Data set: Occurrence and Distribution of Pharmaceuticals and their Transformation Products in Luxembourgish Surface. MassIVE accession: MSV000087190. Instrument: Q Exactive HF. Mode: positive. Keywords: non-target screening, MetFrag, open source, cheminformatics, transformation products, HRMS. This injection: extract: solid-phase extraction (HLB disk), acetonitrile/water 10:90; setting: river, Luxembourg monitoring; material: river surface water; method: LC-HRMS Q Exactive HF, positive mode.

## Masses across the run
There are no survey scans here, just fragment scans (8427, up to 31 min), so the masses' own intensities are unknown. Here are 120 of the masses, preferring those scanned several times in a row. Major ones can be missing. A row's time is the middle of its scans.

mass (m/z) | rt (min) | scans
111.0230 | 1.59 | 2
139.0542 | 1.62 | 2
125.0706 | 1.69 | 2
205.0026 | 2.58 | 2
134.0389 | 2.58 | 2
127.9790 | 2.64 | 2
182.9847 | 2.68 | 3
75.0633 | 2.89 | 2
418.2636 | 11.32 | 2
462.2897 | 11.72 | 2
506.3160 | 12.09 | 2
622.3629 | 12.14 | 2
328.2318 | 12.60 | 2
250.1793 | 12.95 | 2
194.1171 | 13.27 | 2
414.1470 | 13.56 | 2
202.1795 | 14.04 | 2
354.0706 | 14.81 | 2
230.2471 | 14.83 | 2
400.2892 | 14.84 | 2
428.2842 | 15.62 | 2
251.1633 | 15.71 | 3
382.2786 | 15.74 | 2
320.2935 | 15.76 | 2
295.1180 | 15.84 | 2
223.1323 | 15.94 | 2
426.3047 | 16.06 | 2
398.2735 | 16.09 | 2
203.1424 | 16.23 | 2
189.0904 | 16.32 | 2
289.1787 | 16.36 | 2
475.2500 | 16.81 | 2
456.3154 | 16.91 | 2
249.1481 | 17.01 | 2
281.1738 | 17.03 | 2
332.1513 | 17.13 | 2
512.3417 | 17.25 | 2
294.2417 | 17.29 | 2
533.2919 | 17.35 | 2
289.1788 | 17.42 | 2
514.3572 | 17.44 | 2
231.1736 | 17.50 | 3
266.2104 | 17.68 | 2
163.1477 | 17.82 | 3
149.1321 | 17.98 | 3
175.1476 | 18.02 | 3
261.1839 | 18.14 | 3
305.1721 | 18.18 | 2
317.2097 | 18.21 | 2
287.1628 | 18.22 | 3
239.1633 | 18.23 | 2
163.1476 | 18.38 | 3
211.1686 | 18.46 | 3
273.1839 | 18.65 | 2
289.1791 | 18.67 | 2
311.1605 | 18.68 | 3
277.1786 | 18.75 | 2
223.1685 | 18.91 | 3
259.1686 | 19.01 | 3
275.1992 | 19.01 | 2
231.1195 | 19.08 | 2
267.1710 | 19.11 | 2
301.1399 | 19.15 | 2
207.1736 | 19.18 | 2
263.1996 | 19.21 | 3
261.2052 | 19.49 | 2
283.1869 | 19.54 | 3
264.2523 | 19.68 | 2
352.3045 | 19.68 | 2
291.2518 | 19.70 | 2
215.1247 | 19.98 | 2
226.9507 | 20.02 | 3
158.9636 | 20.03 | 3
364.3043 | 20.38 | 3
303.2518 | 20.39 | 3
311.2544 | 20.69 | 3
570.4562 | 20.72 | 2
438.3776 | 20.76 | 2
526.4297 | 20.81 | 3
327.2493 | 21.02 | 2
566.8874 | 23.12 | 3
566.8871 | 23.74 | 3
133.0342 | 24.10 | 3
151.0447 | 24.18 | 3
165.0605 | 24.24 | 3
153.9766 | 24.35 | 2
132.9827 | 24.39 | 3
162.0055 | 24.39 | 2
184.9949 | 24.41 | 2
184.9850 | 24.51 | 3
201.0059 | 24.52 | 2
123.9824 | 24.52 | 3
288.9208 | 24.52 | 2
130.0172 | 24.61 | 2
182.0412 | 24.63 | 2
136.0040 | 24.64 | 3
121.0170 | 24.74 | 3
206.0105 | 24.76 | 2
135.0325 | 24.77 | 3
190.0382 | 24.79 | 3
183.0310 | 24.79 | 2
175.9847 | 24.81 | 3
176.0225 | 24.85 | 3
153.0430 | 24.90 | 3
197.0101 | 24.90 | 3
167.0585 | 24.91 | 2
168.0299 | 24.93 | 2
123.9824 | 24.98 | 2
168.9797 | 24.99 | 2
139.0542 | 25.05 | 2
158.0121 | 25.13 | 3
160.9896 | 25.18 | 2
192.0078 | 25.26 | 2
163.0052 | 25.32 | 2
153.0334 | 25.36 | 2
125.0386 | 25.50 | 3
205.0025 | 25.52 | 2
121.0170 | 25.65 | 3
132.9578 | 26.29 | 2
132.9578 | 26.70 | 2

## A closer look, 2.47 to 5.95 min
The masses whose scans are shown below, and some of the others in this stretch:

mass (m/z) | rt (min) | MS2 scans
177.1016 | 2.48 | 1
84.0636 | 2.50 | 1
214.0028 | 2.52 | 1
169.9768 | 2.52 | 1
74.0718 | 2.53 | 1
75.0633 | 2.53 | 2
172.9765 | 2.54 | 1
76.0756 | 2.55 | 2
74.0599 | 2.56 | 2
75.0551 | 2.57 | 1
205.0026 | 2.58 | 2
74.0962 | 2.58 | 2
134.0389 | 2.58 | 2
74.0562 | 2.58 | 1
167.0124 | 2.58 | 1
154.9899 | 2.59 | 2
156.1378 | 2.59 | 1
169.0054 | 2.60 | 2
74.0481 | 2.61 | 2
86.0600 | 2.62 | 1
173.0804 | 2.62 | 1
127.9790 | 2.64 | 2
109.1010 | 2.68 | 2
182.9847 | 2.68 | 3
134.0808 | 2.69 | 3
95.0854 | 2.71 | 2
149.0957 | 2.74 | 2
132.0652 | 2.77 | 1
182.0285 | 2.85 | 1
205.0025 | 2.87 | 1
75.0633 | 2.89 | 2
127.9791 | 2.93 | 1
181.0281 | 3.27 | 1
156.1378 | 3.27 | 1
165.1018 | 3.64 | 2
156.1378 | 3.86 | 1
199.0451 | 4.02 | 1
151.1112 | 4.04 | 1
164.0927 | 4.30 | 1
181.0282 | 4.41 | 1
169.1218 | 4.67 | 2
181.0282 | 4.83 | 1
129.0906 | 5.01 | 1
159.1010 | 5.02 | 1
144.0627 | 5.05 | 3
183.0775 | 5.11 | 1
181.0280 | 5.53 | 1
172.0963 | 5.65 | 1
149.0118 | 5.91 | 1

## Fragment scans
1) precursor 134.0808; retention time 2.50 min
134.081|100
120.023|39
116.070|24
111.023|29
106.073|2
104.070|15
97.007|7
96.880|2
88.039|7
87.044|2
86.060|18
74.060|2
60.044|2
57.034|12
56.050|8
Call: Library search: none. No formula scored well. Neutral losses: H2O to 116.070, CH2O to 104.070, C2H6O to 88.039. Fragments with one fitting formula: 116.070 C5H10NO2+, 104.070 C4H10NO2+, 88.039 C3H6NO2+, 87.044 C4H7O2+, 86.060 C4H8NO+, 60.044 C2H6NO+, 57.034 C3H5O+, 56.050 C3H6N+.

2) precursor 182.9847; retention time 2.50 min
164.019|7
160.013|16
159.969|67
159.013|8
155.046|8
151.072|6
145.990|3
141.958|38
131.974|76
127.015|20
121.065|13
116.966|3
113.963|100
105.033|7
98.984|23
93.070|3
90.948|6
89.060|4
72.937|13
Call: Probably not a sample metabolite as such: iron adduct ion, FeC5H7N2O2+. Confidence 0.93.

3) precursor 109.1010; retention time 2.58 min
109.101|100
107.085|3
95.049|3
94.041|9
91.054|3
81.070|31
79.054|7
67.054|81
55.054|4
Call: The ion is C8H13+. Confidence 1.00.
Peak assignments: 55.054 = C4H7+ loss of C4H6; 67.054 = C5H7+ loss of C3H6; 79.054 = C6H7+ loss of C2H6; 81.070 = C6H9+ loss of C2H4; 109.101 = C8H13+ (precursor)

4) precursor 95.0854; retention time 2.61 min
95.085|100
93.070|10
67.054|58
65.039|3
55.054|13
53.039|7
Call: The ion is C7H11+. Confidence 1.00.
Peak assignments: 53.039 = C4H5+ loss of C3H6; 55.054 = C4H7+ loss of C3H4; 65.039 = C5H5+ loss of C2H6; 67.054 = C5H7+ loss of C2H4; 95.085 = C7H11+ (precursor)
Ranked candidates for C7H12O [M+H-H2O]+: 2E,4Z-Heptadien-1-ol, CCC=CC=CCO: 11%; none of these: 89%

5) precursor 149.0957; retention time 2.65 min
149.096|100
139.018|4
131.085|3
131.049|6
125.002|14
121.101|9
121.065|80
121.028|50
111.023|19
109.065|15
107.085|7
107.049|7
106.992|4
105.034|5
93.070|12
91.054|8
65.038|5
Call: The ion is C10H13O+. Confidence 1.00.
Peak assignments: 65.038 = C5H5+ loss of C5H8O; 91.054 = C7H7+ loss of C3H6O; 93.070 = C7H9+ loss of C3H4O; 105.034 = C7H5O+ loss of C3H8; 107.049 = C7H7O+ loss of C3H6; 107.085 = C8H11+ loss of C2H2O; 109.065 = C7H9O+ loss of C3H4; 121.065 = C8H9O+ loss of C2H4; 121.101 = C9H13+ loss of CO; 131.085 = C10H11+ loss of H2O; 149.096 = C10H13O+ (precursor)

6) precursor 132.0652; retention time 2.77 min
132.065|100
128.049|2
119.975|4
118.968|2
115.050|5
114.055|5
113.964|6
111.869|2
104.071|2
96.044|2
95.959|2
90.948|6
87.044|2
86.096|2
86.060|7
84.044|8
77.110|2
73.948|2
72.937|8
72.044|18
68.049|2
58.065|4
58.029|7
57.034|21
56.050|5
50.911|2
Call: Ion C5H10NO3+, likely [M+H]+ of C5H9NO3; structure open. Confidence 0.70.
Peak assignments: 56.050 = C3H6N+ loss of C2H4O3; 57.034 = C3H5O+ loss of C2H5NO2; 58.029 = C2H4NO+ loss of C3H6O2; 58.065 = C3H8N+ loss of C2H2O3; 68.049 = C4H6N+ loss of CH2O2 + H2O; 72.044 = C3H6NO+ loss of C2H4O2; 84.044 = C4H6NO+ loss of CH4O2; 86.060 = C4H8NO+ loss of CH2O2; 87.044 = C4H7O2+ loss of CH3NO; 96.044 = C5H6NO+ loss of 2 H2O; 104.071 = C4H10NO2+ loss of CO; 114.055 = C5H8NO2+ loss of H2O; 132.065 = C5H10NO3+ (precursor)
Ranked candidates for C5H9NO3 [M+H]+: [2-(hydroxymethyl)-4,5-dihydro-1,3-oxazol-4-yl]methanol, OCC1=NC(CO)CO1: 5%; [4-(hydroxymethyl)-5H-1,3-oxazol-4-yl]methanol, OCC1(CO)COC=N1: 5%; none of these: 90%

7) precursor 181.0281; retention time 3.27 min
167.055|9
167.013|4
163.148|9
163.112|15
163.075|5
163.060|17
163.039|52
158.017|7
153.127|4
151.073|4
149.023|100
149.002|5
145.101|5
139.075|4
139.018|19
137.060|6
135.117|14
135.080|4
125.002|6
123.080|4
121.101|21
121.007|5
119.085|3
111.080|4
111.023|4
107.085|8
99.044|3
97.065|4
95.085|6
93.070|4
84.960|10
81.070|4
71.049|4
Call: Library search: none. No formula scored well. Neutral losses: C2H2O to 139.018.

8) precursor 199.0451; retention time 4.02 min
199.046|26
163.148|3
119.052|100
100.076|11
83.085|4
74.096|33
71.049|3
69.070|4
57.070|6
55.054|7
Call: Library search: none. No formula scored well.

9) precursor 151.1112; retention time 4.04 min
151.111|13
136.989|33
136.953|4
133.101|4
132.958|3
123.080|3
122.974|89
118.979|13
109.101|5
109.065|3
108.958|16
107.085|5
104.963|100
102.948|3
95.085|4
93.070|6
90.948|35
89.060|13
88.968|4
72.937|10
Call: Tentative composition C10H15O+. Some main peaks are unassigned, so the spectrum may be mixed.

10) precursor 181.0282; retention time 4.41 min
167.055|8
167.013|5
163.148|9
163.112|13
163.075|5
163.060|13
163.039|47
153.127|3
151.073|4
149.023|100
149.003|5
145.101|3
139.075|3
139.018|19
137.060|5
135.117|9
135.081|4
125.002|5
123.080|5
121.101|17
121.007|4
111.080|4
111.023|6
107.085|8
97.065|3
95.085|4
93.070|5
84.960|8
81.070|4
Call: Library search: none. No formula scored well. Neutral losses: C2H2O to 139.018.

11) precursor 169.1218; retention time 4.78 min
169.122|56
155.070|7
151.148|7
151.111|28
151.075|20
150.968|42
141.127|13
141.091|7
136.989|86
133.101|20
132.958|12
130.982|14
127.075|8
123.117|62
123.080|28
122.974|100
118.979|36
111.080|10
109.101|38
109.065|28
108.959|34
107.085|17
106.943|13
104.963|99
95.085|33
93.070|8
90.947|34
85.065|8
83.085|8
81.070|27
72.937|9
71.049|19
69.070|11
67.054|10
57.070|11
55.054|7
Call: Ion C10H17O2+, likely [M+H]+ of C10H16O2; structure open.

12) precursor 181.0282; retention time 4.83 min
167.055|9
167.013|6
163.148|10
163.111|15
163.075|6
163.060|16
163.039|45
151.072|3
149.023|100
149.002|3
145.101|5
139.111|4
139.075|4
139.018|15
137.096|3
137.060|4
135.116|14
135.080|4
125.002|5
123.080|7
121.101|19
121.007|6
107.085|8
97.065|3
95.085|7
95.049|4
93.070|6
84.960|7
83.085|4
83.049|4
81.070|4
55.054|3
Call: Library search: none. No formula scored well. Neutral losses: C2H2O to 139.018.

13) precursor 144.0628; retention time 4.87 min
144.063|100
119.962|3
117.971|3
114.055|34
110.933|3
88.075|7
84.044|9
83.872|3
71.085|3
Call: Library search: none. No formula scored well. Fragments with one fitting formula: 88.075 C4H10NO+.

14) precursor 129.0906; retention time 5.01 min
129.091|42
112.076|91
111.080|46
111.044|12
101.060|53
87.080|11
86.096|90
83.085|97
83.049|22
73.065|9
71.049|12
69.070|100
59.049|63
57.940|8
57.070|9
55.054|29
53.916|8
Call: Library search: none. No formula scored well. Neutral losses: H2O to 111.080, C2H4 to 101.060, CH2O2 to 83.085, C2H4O2 to 69.070. Fragments with one fitting formula: 83.085 C6H11+, 69.070 C5H9+, 59.049 C3H7O+, 57.070 C4H9+, 55.054 C4H7+.

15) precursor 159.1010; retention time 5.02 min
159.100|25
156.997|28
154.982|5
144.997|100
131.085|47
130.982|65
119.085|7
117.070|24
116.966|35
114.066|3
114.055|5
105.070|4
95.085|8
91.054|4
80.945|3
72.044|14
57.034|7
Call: Tentative composition C8H15O3+. This ion alone may not settle the call.

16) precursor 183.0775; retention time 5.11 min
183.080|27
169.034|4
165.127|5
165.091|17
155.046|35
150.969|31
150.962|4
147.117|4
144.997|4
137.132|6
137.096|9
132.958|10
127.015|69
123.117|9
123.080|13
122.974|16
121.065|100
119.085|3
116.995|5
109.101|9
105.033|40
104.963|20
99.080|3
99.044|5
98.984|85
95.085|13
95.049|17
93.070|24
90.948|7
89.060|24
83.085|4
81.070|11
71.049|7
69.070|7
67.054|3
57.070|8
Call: The ion is C11H12NaO+. This ion alone may not settle the call. Confidence 0.93.
Peak assignments: 57.070 = C4H9+ loss of C7H3NaO; 69.070 = C5H9+ loss of C6H3NaO; 71.049 = C4H7O+ loss of C7H5Na; 81.070 = C6H9+ loss of C5H3NaO; 93.070 = C7H9+ loss of C4H3NaO; 95.049 = C6H7O+ loss of C5H5Na; 95.085 = C7H11+ loss of C4HNaO; 105.033 = C7H5O+ loss of C4H7Na; 121.065 = C8H9O+ loss of C3H3Na; 123.080 = C8H11O+ loss of C3HNa; 127.015 = C7H4NaO+ loss of C4H8; 155.046 = C9H8NaO+ loss of C2H4; 183.080 = C11H12NaO+ (precursor)

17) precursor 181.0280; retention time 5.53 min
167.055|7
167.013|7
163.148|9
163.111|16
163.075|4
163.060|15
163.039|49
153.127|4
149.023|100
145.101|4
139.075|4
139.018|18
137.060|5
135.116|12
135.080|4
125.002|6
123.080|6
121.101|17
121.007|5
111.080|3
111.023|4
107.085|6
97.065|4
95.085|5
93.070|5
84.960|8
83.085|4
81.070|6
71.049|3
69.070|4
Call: Probably not a sample metabolite as such: iron adduct ion, FeC6H14ONa+. This scan alone may not settle the call. Confidence 0.87.

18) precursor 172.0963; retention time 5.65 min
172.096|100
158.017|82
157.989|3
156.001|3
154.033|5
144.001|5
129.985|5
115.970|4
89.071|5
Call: The ion is C8H14NO3+. Possibly formed in the source.

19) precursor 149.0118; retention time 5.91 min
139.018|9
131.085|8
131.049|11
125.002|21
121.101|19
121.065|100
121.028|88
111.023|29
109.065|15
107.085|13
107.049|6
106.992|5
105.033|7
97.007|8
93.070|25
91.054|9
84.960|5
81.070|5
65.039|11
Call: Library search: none. No formula scored well.

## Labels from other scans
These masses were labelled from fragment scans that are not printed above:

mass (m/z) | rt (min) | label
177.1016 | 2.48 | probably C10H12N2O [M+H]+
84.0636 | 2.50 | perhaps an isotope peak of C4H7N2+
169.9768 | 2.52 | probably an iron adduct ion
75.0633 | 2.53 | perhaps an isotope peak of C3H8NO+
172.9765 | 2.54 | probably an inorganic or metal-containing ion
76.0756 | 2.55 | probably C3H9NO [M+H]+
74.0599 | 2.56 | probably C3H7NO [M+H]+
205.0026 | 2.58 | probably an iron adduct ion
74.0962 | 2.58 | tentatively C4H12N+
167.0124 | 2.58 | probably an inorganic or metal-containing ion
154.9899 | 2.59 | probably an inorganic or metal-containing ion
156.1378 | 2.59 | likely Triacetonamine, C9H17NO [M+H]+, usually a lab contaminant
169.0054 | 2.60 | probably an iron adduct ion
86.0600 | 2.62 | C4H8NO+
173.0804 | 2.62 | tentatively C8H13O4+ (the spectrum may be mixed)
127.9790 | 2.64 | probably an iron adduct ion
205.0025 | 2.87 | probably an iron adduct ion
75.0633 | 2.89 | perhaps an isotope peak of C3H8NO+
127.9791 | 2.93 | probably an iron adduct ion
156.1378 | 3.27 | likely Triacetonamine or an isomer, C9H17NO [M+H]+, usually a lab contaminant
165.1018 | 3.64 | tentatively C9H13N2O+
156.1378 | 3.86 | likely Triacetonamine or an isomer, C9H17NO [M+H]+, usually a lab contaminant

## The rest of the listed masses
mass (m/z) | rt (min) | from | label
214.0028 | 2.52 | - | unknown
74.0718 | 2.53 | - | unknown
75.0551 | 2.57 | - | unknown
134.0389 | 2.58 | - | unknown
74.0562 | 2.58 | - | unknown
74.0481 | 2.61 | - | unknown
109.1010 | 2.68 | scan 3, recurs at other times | C8H13+ (perhaps background, or a peak's tail)
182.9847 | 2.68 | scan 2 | probably an iron adduct ion
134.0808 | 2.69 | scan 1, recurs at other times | unknown (perhaps background, or a peak's tail)
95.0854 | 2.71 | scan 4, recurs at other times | C7H11+ (perhaps background, or a peak's tail)
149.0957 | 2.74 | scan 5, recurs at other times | C10H13O+ (perhaps background, or a peak's tail)
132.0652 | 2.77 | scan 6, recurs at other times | probably C5H9NO3 [M+H]+ (perhaps background, or a peak's tail)
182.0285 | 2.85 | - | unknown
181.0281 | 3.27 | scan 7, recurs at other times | unknown (perhaps background, or a peak's tail)
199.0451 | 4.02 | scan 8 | unknown
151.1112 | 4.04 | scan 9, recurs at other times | tentatively C10H15O+ (the spectrum may be mixed) (perhaps background, or a peak's tail)
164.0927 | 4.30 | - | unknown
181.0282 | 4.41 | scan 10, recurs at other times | unknown (perhaps background, or a peak's tail)
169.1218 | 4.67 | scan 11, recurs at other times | probably C10H16O2 [M+H]+ (perhaps background, or a peak's tail)
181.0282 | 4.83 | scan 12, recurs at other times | unknown (perhaps background, or a peak's tail)
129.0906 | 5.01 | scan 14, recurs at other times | unknown (perhaps background, or a peak's tail)
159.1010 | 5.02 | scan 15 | tentatively C8H15O3+
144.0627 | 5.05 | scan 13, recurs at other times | unknown (perhaps background, or a peak's tail)
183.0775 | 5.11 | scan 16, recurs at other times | probably C11H12NaO+ (perhaps background, or a peak's tail)
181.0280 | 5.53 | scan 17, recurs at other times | probably an iron adduct ion (perhaps background, or a peak's tail)
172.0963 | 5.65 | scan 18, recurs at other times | probably C8H14NO3+ (perhaps background, or a peak's tail)
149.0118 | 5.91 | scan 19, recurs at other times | unknown (perhaps background, or a peak's tail)